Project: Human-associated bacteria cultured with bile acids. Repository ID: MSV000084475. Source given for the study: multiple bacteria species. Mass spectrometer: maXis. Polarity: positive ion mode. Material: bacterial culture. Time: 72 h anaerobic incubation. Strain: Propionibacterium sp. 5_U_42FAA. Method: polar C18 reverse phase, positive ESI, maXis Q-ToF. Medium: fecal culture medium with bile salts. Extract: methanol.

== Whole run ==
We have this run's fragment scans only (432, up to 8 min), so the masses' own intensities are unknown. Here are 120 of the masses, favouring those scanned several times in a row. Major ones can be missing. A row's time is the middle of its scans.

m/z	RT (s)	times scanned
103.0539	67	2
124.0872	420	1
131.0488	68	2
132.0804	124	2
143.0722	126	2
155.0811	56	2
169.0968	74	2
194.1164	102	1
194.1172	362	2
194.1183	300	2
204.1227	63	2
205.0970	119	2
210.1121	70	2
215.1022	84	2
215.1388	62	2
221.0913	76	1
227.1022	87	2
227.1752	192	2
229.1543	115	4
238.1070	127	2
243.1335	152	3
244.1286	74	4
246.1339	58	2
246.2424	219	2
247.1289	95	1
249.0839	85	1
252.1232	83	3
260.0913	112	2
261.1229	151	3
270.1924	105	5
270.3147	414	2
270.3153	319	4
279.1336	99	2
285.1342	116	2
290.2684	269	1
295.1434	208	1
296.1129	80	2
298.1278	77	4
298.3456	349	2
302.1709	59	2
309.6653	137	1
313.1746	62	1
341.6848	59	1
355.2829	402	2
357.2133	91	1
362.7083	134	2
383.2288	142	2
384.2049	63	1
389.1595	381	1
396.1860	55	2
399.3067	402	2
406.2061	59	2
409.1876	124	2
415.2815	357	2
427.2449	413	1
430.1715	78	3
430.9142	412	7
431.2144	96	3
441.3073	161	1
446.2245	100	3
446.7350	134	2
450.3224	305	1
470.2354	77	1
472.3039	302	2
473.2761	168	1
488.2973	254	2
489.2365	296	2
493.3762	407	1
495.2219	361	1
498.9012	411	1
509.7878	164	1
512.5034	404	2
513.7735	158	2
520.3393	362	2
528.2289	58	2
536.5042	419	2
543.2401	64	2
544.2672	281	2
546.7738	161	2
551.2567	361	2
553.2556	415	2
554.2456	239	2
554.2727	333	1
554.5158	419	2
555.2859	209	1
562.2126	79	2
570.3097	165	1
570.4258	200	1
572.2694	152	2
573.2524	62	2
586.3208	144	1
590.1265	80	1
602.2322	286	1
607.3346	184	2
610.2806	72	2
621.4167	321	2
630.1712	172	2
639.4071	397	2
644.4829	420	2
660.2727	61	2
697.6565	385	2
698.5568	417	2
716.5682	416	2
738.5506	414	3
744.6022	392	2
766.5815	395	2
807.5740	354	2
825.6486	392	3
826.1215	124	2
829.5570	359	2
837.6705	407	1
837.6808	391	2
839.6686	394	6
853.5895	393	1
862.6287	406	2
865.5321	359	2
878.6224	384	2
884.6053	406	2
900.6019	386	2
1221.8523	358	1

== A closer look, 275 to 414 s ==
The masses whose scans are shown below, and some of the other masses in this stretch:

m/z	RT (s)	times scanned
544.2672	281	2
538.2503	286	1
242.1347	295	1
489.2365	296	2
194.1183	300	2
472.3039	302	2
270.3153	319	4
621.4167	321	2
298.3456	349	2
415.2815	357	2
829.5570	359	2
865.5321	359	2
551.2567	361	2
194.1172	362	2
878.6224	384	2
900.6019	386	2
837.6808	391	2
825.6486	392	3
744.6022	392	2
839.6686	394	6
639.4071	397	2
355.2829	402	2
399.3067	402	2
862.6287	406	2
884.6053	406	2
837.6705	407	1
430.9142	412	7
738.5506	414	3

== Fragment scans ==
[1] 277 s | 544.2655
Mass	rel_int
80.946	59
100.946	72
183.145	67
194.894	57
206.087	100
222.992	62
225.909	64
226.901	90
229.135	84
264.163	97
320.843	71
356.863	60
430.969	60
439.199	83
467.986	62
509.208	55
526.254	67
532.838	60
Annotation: Best ion formula, uncertain: C31H39NNaO6+. This scan alone may not settle the call.

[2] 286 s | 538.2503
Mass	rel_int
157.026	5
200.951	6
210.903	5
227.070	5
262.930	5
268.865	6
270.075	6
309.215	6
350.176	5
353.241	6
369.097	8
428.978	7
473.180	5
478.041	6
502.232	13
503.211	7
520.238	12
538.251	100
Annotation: Precursor loses H2O to 520.238, H2O + NH3 to 503.211.

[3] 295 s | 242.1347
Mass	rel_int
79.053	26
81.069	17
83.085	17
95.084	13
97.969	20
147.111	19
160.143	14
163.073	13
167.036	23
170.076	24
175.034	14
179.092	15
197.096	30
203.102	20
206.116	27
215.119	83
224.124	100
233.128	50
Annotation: Precursor loses H2O to 224.124. Low-mass fragments fit 83.085 C6H11+.

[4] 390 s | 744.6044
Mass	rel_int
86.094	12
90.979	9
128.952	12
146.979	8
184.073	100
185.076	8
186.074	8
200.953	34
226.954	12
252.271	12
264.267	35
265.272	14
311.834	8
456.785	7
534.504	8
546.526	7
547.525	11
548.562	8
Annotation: Tentatively the lipid SM 36:3;O2 (C41H79N2O6P, [M+NH4]+). This scan alone may not settle the call.
Annotated peaks: 184.073 = C5H15NO4P+; 264.267 = C18H34N+; 534.504 = C38H64N+; 547.525 = C40H67+

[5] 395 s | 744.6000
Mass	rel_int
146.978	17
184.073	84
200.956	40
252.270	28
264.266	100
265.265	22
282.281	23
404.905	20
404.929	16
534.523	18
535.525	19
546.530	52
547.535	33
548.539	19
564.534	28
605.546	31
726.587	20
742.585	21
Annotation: Precursor loses H2O to 726.587, C6H12O6 to 564.534.

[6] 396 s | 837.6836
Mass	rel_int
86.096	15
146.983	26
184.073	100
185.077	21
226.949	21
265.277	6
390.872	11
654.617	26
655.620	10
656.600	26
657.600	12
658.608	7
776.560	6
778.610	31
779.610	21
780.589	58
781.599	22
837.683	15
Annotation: The ion is C47H95N2NaO6P+. This scan alone may not settle the call.
Annotated peaks: 86.096 = C5H12N+; 778.610 = C44H86NNaO6P+ (C3H9N lost); 837.683 = C47H95N2NaO6P+ (precursor)

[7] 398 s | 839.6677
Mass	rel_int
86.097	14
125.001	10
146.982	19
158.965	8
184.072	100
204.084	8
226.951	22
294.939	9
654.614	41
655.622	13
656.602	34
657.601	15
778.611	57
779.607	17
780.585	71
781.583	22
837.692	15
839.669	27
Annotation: Best ion formula, uncertain: C46H93N2NaO7P+.
Annotated peaks: 86.097 = C5H12N+; 146.982 = C2H5NaO4P+; 778.611 = C44H86NNaO6P+ (C2H7NO lost); 780.585 = C43H84NNaO7P+ (C3H9N lost); 781.583 = C42H83N2NaO7P+ (C4H10 lost); 839.669 = C46H93N2NaO7P+ (precursor)

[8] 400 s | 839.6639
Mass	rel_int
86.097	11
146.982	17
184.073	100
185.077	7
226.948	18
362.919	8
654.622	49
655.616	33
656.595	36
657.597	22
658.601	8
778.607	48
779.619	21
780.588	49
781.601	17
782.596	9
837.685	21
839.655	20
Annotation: Best ion formula, uncertain: C46H93N2NaO7P+.
Annotated peaks: 86.097 = C5H12N+; 146.982 = C2H5NaO4P+; 778.607 = C44H86NNaO6P+ (C2H7NO lost); 780.588 = C43H84NNaO7P+ (C3H9N lost); 781.601 = C44H87NaO7P+ (C2H6N2 lost); 839.655 = C46H93N2NaO7P+ (precursor)

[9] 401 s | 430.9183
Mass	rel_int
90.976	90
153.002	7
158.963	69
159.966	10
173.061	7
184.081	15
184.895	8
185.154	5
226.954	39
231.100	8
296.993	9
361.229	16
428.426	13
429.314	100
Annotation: Reads as inorganic or metal-containing ion.

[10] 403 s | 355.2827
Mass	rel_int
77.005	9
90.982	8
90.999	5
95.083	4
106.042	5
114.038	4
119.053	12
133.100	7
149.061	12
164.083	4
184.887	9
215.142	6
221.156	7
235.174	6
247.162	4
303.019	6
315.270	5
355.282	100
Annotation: Best ion formula, uncertain: C21H39O4+. This scan alone may not settle the call.

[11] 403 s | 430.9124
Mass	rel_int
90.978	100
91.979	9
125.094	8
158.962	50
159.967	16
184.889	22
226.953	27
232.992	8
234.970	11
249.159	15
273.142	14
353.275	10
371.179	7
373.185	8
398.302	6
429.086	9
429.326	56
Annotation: Reads as salt cluster ion.

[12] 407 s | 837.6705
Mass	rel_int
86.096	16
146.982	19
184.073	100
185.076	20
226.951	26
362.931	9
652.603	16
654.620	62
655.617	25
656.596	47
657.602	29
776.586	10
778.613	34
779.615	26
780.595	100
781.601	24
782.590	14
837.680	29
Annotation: Precursor loses C6H12O6 to 657.602. Low-mass fragments fit 86.096 C5H12N+.

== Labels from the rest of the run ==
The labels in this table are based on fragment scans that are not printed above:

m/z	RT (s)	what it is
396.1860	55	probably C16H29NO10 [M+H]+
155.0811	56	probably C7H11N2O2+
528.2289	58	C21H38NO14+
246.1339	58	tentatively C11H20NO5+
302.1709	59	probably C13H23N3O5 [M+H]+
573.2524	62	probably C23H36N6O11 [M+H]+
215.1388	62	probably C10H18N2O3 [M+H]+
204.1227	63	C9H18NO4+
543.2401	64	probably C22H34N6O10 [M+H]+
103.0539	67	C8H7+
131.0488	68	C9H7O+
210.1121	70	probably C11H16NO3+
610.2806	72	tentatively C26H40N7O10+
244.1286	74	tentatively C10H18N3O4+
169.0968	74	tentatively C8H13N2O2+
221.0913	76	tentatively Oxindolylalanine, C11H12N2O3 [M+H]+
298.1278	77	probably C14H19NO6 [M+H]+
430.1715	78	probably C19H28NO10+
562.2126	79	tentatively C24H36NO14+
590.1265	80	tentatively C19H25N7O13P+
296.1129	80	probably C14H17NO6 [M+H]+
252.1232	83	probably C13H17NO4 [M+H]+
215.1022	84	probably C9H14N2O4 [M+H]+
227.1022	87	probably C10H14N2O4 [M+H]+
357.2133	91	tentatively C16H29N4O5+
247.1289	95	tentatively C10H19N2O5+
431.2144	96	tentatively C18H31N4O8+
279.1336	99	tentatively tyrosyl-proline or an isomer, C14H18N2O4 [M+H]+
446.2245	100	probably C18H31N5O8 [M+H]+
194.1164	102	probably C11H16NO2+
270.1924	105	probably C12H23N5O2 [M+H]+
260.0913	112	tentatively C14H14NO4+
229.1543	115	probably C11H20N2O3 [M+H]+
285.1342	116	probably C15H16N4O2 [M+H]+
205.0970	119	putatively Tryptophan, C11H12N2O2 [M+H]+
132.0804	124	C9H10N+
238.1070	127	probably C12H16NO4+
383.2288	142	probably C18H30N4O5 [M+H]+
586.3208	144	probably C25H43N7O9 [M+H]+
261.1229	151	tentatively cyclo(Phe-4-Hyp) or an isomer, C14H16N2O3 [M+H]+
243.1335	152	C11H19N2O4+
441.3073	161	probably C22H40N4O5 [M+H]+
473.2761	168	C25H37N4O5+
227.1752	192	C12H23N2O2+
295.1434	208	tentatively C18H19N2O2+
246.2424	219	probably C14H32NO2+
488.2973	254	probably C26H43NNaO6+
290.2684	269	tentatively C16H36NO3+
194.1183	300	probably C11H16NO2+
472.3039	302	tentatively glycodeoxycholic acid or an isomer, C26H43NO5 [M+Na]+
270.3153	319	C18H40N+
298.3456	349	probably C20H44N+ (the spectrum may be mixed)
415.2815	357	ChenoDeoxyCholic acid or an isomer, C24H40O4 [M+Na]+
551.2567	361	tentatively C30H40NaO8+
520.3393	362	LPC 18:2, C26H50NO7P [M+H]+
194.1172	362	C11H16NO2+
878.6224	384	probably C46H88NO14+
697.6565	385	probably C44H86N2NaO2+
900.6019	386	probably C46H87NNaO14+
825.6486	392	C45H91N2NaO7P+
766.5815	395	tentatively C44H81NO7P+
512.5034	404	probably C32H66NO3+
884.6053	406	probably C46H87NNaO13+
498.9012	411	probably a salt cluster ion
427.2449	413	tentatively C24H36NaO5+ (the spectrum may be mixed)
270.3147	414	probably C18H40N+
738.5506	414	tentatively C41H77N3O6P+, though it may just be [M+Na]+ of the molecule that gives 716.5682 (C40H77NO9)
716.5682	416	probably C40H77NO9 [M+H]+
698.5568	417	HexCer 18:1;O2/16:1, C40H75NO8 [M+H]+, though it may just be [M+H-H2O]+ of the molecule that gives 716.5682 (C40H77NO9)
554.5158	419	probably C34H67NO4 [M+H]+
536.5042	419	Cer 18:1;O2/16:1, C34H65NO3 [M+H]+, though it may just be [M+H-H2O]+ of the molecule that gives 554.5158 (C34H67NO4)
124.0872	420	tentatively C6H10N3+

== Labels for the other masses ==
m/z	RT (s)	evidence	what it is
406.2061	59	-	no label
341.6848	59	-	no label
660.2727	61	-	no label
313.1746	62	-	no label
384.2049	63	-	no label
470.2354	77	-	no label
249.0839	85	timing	probably [M+Na]+ of the molecule that gives 227.1022 (C10H14N2O4)
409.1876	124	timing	probably [2M+H]+ of the molecule that gives 205.0970 (putatively Tryptophan)
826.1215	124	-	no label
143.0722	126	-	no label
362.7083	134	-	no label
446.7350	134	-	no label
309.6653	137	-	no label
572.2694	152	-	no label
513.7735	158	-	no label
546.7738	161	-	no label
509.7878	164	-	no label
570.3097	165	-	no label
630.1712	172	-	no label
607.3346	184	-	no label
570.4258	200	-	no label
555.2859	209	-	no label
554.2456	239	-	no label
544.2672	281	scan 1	tentatively C31H39NNaO6+
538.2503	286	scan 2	no label
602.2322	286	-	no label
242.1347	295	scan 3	no label
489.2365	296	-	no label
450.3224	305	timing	probably [M+H]+ of the molecule that gives 472.3039 (tentatively glycodeoxycholic acid or an isomer)
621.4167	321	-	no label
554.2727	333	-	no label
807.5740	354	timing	probably [2M+Na]+ of the molecule that gives 415.2815 (ChenoDeoxyCholic acid or an isomer)
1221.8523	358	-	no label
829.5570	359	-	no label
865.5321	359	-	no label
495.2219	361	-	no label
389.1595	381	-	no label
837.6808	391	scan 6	probably C47H95N2NaO6P+
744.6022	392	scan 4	tentatively SM 36:3;O2, C41H79N2O6P [M+NH4]+
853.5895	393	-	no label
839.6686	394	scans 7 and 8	tentatively C46H93N2NaO7P+
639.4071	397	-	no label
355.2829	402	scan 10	tentatively C21H39O4+
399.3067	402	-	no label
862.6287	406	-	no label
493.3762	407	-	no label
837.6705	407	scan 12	no label
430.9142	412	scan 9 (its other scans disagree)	probably an inorganic or metal-containing ion
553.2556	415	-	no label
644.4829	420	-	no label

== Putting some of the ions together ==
- At 87 s, 2 masses probably come from one molecule, C10H14N2O4: 227.1022 [M+H]+ and 249.0839 [M+Na]+.
- At 119 s, 2 masses probably come from one molecule, putatively Tryptophan (C11H12N2O2): 205.0970 [M+H]+ and 409.1876 [2M+H]+.
- At 302 s, 2 masses probably come from one molecule, tentatively glycodeoxycholic acid or an isomer (C26H43NO5): 472.3039 [M+Na]+ and 450.3224 [M+H]+.
- At 357 s, 2 masses probably come from one molecule, ChenoDeoxyCholic acid or an isomer (C24H40O4): 415.2815 [M+Na]+ and 807.5740 [2M+Na]+.